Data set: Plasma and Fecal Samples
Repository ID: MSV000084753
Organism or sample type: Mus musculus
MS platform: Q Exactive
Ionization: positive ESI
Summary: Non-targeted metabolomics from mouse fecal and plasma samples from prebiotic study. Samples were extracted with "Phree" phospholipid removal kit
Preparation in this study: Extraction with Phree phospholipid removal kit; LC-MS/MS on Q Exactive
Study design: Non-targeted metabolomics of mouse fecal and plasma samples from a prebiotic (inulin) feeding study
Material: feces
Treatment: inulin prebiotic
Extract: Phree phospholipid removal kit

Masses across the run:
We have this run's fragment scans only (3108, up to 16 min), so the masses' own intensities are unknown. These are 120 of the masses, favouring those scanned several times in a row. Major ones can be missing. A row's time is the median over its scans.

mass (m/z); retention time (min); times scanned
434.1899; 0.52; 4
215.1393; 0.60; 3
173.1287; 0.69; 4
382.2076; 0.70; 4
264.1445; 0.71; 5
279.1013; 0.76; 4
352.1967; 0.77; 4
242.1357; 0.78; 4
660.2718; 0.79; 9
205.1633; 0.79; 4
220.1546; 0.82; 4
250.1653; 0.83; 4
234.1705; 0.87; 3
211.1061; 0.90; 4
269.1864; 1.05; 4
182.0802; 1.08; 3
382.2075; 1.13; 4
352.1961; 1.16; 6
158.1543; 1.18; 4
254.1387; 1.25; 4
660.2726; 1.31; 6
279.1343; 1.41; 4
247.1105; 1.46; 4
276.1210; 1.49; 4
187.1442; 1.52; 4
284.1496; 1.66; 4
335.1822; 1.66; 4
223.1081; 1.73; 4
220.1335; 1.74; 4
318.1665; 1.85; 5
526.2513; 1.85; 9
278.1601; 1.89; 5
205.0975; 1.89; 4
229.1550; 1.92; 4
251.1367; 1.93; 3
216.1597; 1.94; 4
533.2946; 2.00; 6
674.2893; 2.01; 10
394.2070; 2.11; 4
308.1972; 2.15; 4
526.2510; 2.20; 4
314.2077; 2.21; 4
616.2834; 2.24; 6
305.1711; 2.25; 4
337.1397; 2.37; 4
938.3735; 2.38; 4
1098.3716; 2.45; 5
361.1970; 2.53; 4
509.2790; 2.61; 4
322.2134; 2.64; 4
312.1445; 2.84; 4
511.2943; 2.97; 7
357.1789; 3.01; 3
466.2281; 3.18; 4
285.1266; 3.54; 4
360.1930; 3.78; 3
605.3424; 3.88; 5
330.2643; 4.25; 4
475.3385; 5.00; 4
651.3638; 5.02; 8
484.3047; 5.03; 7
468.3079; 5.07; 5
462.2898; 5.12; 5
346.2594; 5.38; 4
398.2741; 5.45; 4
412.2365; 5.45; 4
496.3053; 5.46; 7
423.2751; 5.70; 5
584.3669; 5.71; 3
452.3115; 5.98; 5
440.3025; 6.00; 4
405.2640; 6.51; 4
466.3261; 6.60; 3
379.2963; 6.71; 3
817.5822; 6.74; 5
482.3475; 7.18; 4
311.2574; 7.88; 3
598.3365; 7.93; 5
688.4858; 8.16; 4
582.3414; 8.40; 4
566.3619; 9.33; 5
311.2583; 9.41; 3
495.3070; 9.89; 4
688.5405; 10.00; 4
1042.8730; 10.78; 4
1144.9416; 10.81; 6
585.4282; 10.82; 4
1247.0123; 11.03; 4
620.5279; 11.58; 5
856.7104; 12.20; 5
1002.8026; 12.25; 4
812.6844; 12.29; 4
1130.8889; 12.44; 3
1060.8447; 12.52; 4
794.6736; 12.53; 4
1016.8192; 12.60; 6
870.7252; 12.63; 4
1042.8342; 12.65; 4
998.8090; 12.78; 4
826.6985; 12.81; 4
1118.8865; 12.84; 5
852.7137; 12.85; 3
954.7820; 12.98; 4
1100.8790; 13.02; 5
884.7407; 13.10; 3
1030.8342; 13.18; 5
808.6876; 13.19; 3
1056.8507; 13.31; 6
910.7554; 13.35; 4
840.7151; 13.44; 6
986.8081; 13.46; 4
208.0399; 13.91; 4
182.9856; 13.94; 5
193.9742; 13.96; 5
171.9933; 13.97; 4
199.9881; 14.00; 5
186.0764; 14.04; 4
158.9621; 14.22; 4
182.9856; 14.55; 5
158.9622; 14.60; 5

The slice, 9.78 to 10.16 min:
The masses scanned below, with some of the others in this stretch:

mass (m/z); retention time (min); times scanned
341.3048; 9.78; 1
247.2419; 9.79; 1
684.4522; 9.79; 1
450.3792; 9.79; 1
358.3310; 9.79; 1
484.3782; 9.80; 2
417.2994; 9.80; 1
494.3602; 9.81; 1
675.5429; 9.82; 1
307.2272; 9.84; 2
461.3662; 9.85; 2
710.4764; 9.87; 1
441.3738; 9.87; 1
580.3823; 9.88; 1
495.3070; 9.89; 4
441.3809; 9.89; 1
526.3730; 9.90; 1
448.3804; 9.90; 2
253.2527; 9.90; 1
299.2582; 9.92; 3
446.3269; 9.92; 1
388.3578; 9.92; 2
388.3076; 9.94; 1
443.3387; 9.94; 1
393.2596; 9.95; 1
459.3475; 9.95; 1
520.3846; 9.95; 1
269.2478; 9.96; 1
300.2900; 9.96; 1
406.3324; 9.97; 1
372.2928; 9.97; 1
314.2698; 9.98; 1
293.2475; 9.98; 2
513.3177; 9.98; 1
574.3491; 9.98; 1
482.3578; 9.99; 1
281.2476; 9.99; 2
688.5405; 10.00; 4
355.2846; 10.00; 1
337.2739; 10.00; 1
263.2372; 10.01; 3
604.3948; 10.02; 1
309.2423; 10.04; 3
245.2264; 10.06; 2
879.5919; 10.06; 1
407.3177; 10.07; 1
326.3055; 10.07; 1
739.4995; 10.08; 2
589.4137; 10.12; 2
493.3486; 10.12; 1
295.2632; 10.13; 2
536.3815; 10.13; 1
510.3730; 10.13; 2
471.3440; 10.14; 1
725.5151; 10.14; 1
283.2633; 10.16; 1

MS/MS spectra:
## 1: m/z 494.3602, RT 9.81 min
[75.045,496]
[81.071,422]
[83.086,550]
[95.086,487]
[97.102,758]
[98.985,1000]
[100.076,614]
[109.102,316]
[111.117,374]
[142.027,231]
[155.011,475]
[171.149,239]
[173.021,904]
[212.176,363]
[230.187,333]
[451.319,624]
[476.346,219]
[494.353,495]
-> A weak lead: LPE O-20:1, C25H52NO6P, [M+H]+. Confidence 0.83.
Peaks: 451.319 C23H48O6P+ (C2H5N lost) | 173.021 C3H10O6P+ | 155.011 C3H8O5P+ | 142.027 C2H9NO4P+ | 111.117 C8H15+ | 109.102 C8H13+ | 100.076 C5H10NO+ | 98.985 H4O4P+ | 97.102 C7H13+ | 95.086 C7H11+ | 83.086 C6H11+ | 81.071 C6H9+ | 75.045 C3H7O2+

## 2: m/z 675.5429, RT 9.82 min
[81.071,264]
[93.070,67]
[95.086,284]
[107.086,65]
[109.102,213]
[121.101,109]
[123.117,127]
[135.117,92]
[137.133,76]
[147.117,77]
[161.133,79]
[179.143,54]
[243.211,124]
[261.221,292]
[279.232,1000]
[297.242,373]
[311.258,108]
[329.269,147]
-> Tentative formulas, best first: C38H75O9+ 0.51; C37H76N2O6P+ 0.17. If right, neutral C38H74O9, [M+H]+. Under C38H75O9+: assigned ions: 329.269 C19H37O4+, 311.258 C19H35O3+, 297.242 C18H33O3+, 279.232 C18H31O2+, 261.221 C18H29O+, 243.211 C18H27+, 179.143 C12H19O+, 161.133 C12H17+, 147.117 C11H15+, 137.133 C10H17+, 135.117 C10H15+, 123.117 C9H15+, 121.101 C9H13+, 109.102 C8H13+, 107.086 C8H11+, 95.086 C7H11+, 93.070 C7H9+, 81.071 C6H9+.

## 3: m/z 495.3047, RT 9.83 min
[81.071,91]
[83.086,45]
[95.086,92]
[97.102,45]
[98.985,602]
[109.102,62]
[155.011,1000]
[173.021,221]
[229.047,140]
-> Low-mass fragments fit 109.102 C8H13+, 95.086 C7H11+, 81.071 C6H9+.

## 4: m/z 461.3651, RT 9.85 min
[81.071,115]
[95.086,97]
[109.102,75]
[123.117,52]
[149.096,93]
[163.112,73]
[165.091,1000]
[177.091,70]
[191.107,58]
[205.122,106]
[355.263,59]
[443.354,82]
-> [M+H]+ of C29H48O4; a weak lead is 13'-carboxy-alpha-tocopherol, Cc1c(C)c2c(c(C)c1O)CCC(C)(CCCC(C)CCCC(C)CCCC(C)C(=O)O)O2 or something close to it. Confidence 0.55. Likely class: Prenol lipids.
Peaks: 443.354 C29H47O3+ (H2O lost) | 205.122 C13H17O2+ | 191.107 C12H15O2+ | 177.091 C11H13O2+ | 165.091 C10H13O2+ | 163.112 C11H15O+ | 149.096 C10H13O+ | 123.117 C9H15+ | 109.102 C8H13+ | 95.086 C7H11+ | 81.071 C6H9+

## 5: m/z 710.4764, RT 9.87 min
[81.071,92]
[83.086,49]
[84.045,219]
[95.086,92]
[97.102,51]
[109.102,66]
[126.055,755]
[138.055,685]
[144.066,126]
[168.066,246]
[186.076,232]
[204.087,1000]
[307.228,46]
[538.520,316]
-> Tentative formulas, best first: C39H69NO8P+ 0.72. If right, neutral C39H68NO8P, [M+H]+. Under C39H69NO8P+: assigned ions: 307.228 C19H31O3+, 204.087 C8H14NO5+, 186.076 C8H12NO4+, 168.066 C8H10NO3+, 144.066 C6H10NO3+, 138.055 C7H8NO2+, 126.055 C6H8NO2+, 109.102 C8H13+, 97.102 C7H13+, 95.086 C7H11+, 84.045 C4H6NO+, 83.086 C6H11+, 81.071 C6H9+.

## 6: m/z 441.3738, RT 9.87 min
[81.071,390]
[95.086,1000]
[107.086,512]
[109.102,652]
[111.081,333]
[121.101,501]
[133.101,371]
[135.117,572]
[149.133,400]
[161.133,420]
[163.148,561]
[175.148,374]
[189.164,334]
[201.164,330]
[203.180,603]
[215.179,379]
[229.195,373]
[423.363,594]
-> Level 2: Soyaspongenol C | C30H48O2 | [M+H]+ | CC1(C)C=CC2(C)CCC3(C)C(=CCC4C5(C)CCC(O)C(C)(CO)C5CCC43C)C2C1.
Peaks: 423.363 C30H47O+ (H2O lost) | 229.195 C17H25+ | 215.179 C16H23+ | 203.180 C15H23+ | 201.164 C15H21+ | 189.164 C14H21+ | 175.148 C13H19+ | 163.148 C12H19+ | 161.133 C12H17+ | 149.133 C11H17+ | 135.117 C10H15+ | 133.101 C10H13+ | 121.101 C9H13+ | 111.081 C7H11O+ | 109.102 C8H13+ | 107.086 C8H11+ | 95.086 C7H11+ | 81.071 C6H9+

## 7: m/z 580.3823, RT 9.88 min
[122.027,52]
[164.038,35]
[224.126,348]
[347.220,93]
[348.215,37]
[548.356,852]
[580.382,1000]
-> Ion formula probably C30H55NNaO8+. This ion alone may not settle the call. Confidence 0.82.
Peaks: 580.382 C30H55NNaO8+ (precursor) | 548.356 C29H51NNaO7+ (CH4O lost) | 348.215 C18H31NNaO4+ | 347.220 C19H32NaO4+ | 224.126 C10H19NNaO3+

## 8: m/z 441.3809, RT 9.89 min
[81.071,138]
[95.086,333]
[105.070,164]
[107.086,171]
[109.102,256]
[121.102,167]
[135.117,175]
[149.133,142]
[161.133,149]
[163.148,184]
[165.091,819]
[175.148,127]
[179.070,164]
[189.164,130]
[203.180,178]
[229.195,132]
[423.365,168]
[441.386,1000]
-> Low-mass fragments fit 163.148 C12H19+, 161.133 C12H17+, 149.133 C11H17+, 135.117 C10H15+, 121.102 C9H13+, 109.102 C8H13+, 107.086 C8H11+, 105.070 C8H9+, 95.086 C7H11+, 81.071 C6H9+. Tentative formulas, best first: C24H49N4O3+ 0.29.

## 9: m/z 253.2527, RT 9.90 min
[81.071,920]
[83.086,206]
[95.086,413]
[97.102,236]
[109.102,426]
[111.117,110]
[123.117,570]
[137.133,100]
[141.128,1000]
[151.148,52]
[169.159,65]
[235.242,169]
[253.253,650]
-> The ion is C17H33O+. Confidence 1.00.
Peaks: 253.253 C17H33O+ (precursor) | 235.242 C17H31+ (H2O lost) | 169.159 C11H21O+ (C6H12 lost) | 151.148 C11H19+ | 141.128 C9H17O+ | 137.133 C10H17+ | 123.117 C9H15+ | 111.117 C8H15+ | 109.102 C8H13+ | 97.102 C7H13+ | 95.086 C7H11+ | 83.086 C6H11+ | 81.071 C6H9+

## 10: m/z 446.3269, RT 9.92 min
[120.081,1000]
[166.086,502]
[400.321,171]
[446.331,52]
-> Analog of FA 16:1;O amide of phenylalanine; mass difference +28.0313, +C2H4. (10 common, 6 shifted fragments) That gives C27H43NO4 ([M+H]+). Most simply C2H4 more (chain two carbons longer, or two methyls), position undetermined. The scaffold is a hypothesis.
Peaks: 446.331 C27H44NO4+ (precursor) | 400.321 C26H42NO2+ (CH2O2 lost) | 166.086 C9H12NO2+ | 120.081 C8H10N+

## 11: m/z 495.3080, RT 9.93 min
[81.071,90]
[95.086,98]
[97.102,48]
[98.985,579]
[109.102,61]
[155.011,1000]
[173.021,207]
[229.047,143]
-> C24H48O8P+; most likely C24H47O8P as [M+H]+. No structure assigned. Confidence 0.99. Likely class: Glycerophospholipids.
Peaks: 229.047 C6H14O7P+ | 173.021 C3H10O6P+ | 155.011 C3H8O5P+ | 109.102 C8H13+ | 98.985 H4O4P+ | 97.102 C7H13+ | 95.086 C7H11+ | 81.071 C6H9+

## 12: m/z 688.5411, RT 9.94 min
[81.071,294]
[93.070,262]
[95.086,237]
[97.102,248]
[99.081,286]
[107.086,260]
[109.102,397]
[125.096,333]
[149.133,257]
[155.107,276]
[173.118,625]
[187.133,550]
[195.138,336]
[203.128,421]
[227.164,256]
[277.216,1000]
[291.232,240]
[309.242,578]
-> Low-mass fragments fit 173.118 C9H17O3+, 149.133 C11H17+, 125.096 C8H13O+, 109.102 C8H13+, 107.086 C8H11+, 99.081 C6H11O+, 97.102 C7H13+, 95.086 C7H11+, 93.070 C7H9+, 81.071 C6H9+.

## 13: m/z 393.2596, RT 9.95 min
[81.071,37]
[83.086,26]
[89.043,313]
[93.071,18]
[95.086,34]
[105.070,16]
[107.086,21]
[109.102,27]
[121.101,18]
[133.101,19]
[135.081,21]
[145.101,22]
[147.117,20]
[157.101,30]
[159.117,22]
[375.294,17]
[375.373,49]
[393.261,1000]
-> Low-mass fragments fit 159.117 C12H15+, 157.101 C12H13+, 147.117 C11H15+, 145.101 C11H13+, 135.081 C9H11O+, 133.101 C10H13+, 121.101 C9H13+, 109.102 C8H13+, 107.086 C8H11+, 95.086 C7H11+, 93.071 C7H9+, 83.086 C6H11+, 81.071 C6H9+.

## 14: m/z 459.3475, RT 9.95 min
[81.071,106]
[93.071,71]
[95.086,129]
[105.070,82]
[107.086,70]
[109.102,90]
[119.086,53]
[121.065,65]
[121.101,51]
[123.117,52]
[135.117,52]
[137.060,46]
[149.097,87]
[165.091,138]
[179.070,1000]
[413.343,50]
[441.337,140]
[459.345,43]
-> The ion is C29H47O4+. Confidence 0.99.
Peaks: 459.345 C29H47O4+ (precursor) | 441.337 C29H45O3+ (H2O lost) | 413.343 C28H45O2+ (CH2O2 lost) | 179.070 C10H11O3+ | 165.091 C10H13O2+ | 149.097 C10H13O+ | 137.060 C8H9O2+ | 135.117 C10H15+ | 123.117 C9H15+ | 121.101 C9H13+ | 121.065 C8H9O+ | 119.086 C9H11+ | 109.102 C8H13+ | 107.086 C8H11+ | 105.070 C8H9+ | 95.086 C7H11+ | 93.071 C7H9+ | 81.071 C6H9+

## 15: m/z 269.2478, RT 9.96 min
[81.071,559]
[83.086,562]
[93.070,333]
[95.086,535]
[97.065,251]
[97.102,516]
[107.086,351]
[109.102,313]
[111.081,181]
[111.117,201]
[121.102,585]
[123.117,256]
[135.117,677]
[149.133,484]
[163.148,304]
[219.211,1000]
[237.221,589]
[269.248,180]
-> The ion is C17H33O2+. Confidence 1.00. Likely class: Fatty Acyls.
Chance of each structure for C17H34O3 [M+H-H2O]+: methyl 7-hydroxyhexadecanoate, CCCCCCCCCC(O)CCCCCC(=O)OC: 0.07 | methyl 10-hydroxyhexadecanoate, CCCCCCC(O)CCCCCCCCC(=O)OC: 0.07 | methyl 8-hydroxyhexadecanoate, CCCCCCCCC(O)CCCCCCC(=O)OC: 0.06 | methyl 6-hydroxyhexadecanoate, CCCCCCCCCCC(O)CCCCC(=O)OC: 0.05 | methyl 9-hydroxyhexadecanoate, CCCCCCCC(O)CCCCCCCC(=O)OC: 0.03 | none of these: 0.72
Peaks: 269.248 C17H33O2+ (precursor) | 237.221 C16H29O+ (CH4O lost) | 219.211 C16H27+ | 135.117 C10H15+ | 123.117 C9H15+ | 121.102 C9H13+ | 111.117 C8H15+ | 111.081 C7H11O+ | 109.102 C8H13+ | 107.086 C8H11+ | 97.102 C7H13+ | 97.065 C6H9O+ | 95.086 C7H11+ | 93.070 C7H9+ | 83.086 C6H11+ | 81.071 C6H9+

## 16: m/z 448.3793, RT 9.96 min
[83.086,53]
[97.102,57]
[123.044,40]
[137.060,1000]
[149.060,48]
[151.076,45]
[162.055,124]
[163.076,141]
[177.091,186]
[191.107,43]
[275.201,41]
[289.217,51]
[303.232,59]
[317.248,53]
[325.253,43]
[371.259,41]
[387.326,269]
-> Formula C28H49NO3 ([M+H]+), rings plus double bonds: 5. No structure assigned.
Peaks: 387.326 C26H43O2+ (C2H7NO lost) | 317.248 C21H33O2+ | 303.232 C20H31O2+ | 289.217 C19H29O2+ | 275.201 C18H27O2+ | 191.107 C12H15O2+ | 177.091 C11H13O2+ | 163.076 C10H11O2+ | 162.055 C9H8NO2+ | 151.076 C9H11O2+ | 149.060 C9H9O2+ | 137.060 C8H9O2+ | 123.044 C7H7O2+ | 97.102 C7H13+ | 83.086 C6H11+

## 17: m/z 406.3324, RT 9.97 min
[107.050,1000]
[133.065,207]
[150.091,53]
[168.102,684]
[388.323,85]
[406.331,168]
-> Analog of 3-hydroxyoctadecanoyl 3-methoxytyramine (CCCCCCCCCCCCCCCC(O)CC(=O)NCCc1ccc(O)c(OC)c1); mass difference -44.0262, -C2H4O. 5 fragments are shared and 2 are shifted. That gives C25H43NO3 ([M+H]+). The scaffold is a hypothesis.
Peaks: 406.331 C25H44NO3+ (precursor) | 388.323 C25H42NO2+ (H2O lost) | 168.102 C9H14NO2+ | 107.050 C7H7O+

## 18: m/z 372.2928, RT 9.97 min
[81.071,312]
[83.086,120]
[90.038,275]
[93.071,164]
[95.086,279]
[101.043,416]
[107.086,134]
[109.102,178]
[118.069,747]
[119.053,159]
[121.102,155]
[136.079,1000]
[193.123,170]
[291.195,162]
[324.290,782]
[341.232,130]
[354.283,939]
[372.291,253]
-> Ion formula probably C21H42NO2S+. Confidence 0.54.
Peaks: 372.291 C21H42NO2S+ (precursor) | 354.283 C21H40NOS+ (H2O lost) | 324.290 C20H38NO2+ (CH4S lost) | 193.123 C12H17O2+ | 136.079 C5H14NOS+ | 121.102 C9H13+ | 119.053 C5H11OS+ | 118.069 C5H12NS+ | 109.102 C8H13+ | 107.086 C8H11+ | 101.043 C5H9S+ | 95.086 C7H11+ | 93.071 C7H9+ | 90.038 C3H8NS+ | 83.086 C6H11+ | 81.071 C6H9+

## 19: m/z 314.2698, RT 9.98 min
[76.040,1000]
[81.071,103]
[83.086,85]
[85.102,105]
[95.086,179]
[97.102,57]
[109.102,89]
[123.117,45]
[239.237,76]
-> N-palmitoylglycine, C18H35NO3, [M+H]+, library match (level 2). SMILES CCCCCCCCCCCCCCCC(=O)NCC(=O)O Branching and double-bond position are not determined by this spectrum. (Carboxylic acids and derivatives).
Peaks: 239.237 C16H31O+ (C2H5NO2 lost) | 123.117 C9H15+ | 109.102 C8H13+ | 97.102 C7H13+ | 95.086 C7H11+ | 85.102 C6H13+ | 83.086 C6H11+ | 81.071 C6H9+ | 76.040 C2H6NO2+

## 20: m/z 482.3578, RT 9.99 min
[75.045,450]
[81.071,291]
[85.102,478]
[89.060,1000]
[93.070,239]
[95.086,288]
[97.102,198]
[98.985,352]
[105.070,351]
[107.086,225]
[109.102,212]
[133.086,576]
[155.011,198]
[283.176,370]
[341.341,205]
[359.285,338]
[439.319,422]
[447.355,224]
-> Low-mass fragments fit 133.086 C6H13O3+, 109.102 C8H13+, 107.086 C8H11+, 105.070 C8H9+, 97.102 C7H13+, 95.086 C7H11+, 93.070 C7H9+, 89.060 C4H9O2+, 85.102 C6H13+, 81.071 C6H9+, 75.045 C3H7O2+. Commonly read as 133.086 (polyethylene glycol unit), 89.060 (polyethylene glycol unit), though other structures fit.

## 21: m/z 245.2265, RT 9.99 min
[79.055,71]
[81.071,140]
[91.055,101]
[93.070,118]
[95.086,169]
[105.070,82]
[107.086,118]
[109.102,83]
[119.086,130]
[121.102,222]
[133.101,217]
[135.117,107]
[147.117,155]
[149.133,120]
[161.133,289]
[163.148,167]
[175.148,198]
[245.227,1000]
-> The ion is C18H29+. Confidence 1.00.
Peaks: 245.227 C18H29+ (precursor) | 175.148 C13H19+ (C5H10 lost) | 163.148 C12H19+ (C6H10 lost) | 161.133 C12H17+ (C6H12 lost) | 149.133 C11H17+ (C7H12 lost) | 147.117 C11H15+ (C7H14 lost) | 135.117 C10H15+ | 133.101 C10H13+ | 121.102 C9H13+ | 119.086 C9H11+ | 109.102 C8H13+ | 107.086 C8H11+ | 105.070 C8H9+ | 95.086 C7H11+ | 93.070 C7H9+ | 91.055 C7H7+ | 81.071 C6H9+ | 79.055 C6H7+

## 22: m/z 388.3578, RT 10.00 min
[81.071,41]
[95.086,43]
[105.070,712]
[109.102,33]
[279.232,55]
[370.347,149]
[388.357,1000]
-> C26H46NO+; most likely C26H45NO as [M+H]+. No structure assigned. Confidence 0.85.
Peaks: 388.357 C26H46NO+ (precursor) | 370.347 C26H44N+ (H2O lost) | 109.102 C8H13+ | 105.070 C8H9+ | 95.086 C7H11+ | 81.071 C6H9+

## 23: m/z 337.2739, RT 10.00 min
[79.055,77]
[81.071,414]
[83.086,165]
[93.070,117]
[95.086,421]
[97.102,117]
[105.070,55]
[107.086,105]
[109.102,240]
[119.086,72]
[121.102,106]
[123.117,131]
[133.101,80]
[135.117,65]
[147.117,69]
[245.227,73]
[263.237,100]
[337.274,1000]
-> The ion is C21H37O3+. Confidence 1.00.
Peaks: 337.274 C21H37O3+ (precursor) | 263.237 C18H31O+ (C3H6O2 lost) | 245.227 C18H29+ (C3H8O3 lost) | 147.117 C11H15+ | 135.117 C10H15+ | 133.101 C10H13+ | 123.117 C9H15+ | 121.102 C9H13+ | 119.086 C9H11+ | 109.102 C8H13+ | 107.086 C8H11+ | 105.070 C8H9+ | 97.102 C7H13+ | 95.086 C7H11+ | 93.070 C7H9+ | 83.086 C6H11+ | 81.071 C6H9+ | 79.055 C6H7+

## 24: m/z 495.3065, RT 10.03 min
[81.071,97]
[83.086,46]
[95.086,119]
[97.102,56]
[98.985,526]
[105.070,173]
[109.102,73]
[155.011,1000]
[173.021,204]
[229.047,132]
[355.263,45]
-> C24H48O8P+; most likely C24H47O8P as [M+H]+. No structure assigned. Confidence 0.96. Likely class: Glycerophospholipids.
Peaks: 355.263 C17H40O5P+ | 229.047 C6H14O7P+ | 173.021 C3H10O6P+ | 155.011 C3H8O5P+ | 109.102 C8H13+ | 105.070 C8H9+ | 98.985 H4O4P+ | 97.102 C7H13+ | 95.086 C7H11+ | 83.086 C6H11+ | 81.071 C6H9+

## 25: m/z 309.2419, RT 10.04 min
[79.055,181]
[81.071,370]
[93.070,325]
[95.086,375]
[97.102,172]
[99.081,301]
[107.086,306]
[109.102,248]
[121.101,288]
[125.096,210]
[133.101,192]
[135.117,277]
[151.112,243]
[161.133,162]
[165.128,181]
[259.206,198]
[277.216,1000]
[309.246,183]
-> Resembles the [M+H]+ spectrum of FA 18:3;O (m/z 295.2268); the precursor differs by +CH2. 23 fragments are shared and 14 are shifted. Formula C19H32O3, [M+H]+. Reads as one more CH2 (methylated form or homolog). Treat the relationship as a lead only.
Peaks: 309.246 C19H33O3+ (precursor) | 277.216 C18H29O2+ (CH4O lost) | 165.128 C11H17O+ | 161.133 C12H17+ | 151.112 C10H15O+ | 135.117 C10H15+ | 133.101 C10H13+ | 125.096 C8H13O+ | 121.101 C9H13+ | 109.102 C8H13+ | 107.086 C8H11+ | 99.081 C6H11O+ | 97.102 C7H13+ | 95.086 C7H11+ | 93.070 C7H9+ | 81.071 C6H9+ | 79.055 C6H7+

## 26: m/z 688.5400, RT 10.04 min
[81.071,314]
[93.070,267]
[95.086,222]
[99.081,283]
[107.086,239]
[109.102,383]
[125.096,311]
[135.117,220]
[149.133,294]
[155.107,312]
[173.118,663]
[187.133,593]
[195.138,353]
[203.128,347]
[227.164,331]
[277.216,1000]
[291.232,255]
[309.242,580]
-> Low-mass fragments fit 173.118 C9H17O3+, 149.133 C11H17+, 135.117 C10H15+, 125.096 C8H13O+, 109.102 C8H13+, 107.086 C8H11+, 99.081 C6H11O+, 95.086 C7H11+, 93.070 C7H9+, 81.071 C6H9+.

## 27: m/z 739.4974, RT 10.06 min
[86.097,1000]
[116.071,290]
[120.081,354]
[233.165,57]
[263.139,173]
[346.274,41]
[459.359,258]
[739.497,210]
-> C42H67N4O7+; most likely C42H66N4O7 as [M+H]+. No structure assigned. Confidence 0.92. Likely class: Carboxylic acids and derivatives.
Chance of each structure for C42H66N4O7 [M+H]+: CCCCCC=CCC=CCCCCCCCC(=O)NC(C(=O)NC(C(=O)NC(Cc1ccccc1)C(=O)N1CCCC1C(=O)O)C(C)CC)C(C)O (in silico): 0.18 | none of these: 0.82
Peaks: 739.497 C42H67N4O7+ (precursor) | 459.359 C28H47N2O3+ | 346.274 C22H36NO2+ | 263.139 C14H19N2O3+ | 233.165 C14H21N2O+ | 120.081 C8H10N+ | 116.071 C5H10NO2+ | 86.097 C5H12N+

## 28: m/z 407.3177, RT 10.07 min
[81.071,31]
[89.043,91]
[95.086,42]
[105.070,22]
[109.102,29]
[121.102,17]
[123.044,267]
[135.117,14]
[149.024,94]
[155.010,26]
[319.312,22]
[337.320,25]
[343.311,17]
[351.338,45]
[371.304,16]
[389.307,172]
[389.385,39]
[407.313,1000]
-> Precursor loses H2O to 389.307. Low-mass fragments fit 135.117 C10H15+, 123.044 C7H7O2+, 121.102 C9H13+, 109.102 C8H13+, 105.070 C8H9+, 95.086 C7H11+, 81.071 C6H9+.

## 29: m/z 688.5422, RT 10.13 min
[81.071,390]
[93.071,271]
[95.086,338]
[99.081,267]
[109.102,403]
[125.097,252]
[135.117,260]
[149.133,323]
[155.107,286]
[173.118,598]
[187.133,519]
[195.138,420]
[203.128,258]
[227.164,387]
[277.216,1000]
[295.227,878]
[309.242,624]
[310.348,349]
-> Low-mass fragments fit 173.118 C9H17O3+, 149.133 C11H17+, 135.117 C10H15+, 125.097 C8H13O+, 109.102 C8H13+, 99.081 C6H11O+, 95.086 C7H11+, 93.071 C7H9+, 81.071 C6H9+. Tentative formulas, best first: C42H75NO4P+ 0.15.

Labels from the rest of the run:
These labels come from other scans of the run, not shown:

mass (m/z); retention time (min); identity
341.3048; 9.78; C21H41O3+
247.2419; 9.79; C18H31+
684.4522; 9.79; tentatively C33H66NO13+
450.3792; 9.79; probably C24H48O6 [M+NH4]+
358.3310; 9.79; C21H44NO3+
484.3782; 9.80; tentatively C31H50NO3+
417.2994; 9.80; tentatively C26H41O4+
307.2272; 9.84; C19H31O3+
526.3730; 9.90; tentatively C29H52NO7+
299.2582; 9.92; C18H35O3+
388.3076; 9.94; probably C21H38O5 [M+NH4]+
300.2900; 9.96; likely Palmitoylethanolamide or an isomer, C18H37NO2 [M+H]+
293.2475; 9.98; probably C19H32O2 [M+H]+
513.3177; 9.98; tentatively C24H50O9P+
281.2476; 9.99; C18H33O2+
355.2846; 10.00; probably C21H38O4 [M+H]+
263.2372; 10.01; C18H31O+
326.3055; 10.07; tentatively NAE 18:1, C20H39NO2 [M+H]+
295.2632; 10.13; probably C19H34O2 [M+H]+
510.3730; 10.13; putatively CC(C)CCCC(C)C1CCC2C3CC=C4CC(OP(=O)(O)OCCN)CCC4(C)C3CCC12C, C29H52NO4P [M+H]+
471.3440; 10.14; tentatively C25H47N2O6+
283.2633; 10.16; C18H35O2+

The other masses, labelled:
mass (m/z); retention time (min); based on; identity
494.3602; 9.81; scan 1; tentatively LPE O-20:1, C25H52NO6P [M+H]+
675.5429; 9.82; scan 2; unassigned
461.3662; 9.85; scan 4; tentatively 13'-carboxy-alpha-tocopherol or an isomer, C29H48O4 [M+H]+
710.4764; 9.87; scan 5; unassigned
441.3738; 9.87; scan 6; putatively Soyaspongenol C, C30H48O2 [M+H]+
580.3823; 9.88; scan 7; tentatively C30H55NNaO8+
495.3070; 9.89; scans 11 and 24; probably C24H47O8P [M+H]+
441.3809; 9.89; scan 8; unassigned
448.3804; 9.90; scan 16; probably C28H49NO3 [M+H]+
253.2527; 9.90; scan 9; C17H33O+
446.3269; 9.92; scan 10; probably C27H43NO4 [M+H]+
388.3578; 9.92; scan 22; probably C26H45NO [M+H]+
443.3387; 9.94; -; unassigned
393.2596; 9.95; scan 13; unassigned
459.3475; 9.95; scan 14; C29H47O4+
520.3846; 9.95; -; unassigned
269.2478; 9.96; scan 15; C17H33O2+
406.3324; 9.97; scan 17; probably C25H43NO3 [M+H]+
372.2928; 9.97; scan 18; tentatively C21H42NO2S+
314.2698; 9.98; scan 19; putatively N-palmitoylglycine or an isomer, C18H35NO3 [M+H]+
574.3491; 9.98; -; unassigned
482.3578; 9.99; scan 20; unassigned
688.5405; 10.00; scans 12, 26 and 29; unassigned
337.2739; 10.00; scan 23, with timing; probably [M+H-H2O]+ of the molecule that gives 355.2846 (C21H38O4)
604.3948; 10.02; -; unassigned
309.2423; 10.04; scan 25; probably C19H32O3 [M+H]+
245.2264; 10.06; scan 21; C18H29+
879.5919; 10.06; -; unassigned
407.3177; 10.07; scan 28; unassigned
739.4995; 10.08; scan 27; probably C42H66N4O7 [M+H]+
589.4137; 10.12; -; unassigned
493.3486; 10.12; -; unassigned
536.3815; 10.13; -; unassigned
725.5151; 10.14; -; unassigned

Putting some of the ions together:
- At 10.00 min, 2 masses probably come from one molecule, C21H38O4: 355.2846 [M+H]+ and 337.2739 [M+H-H2O]+.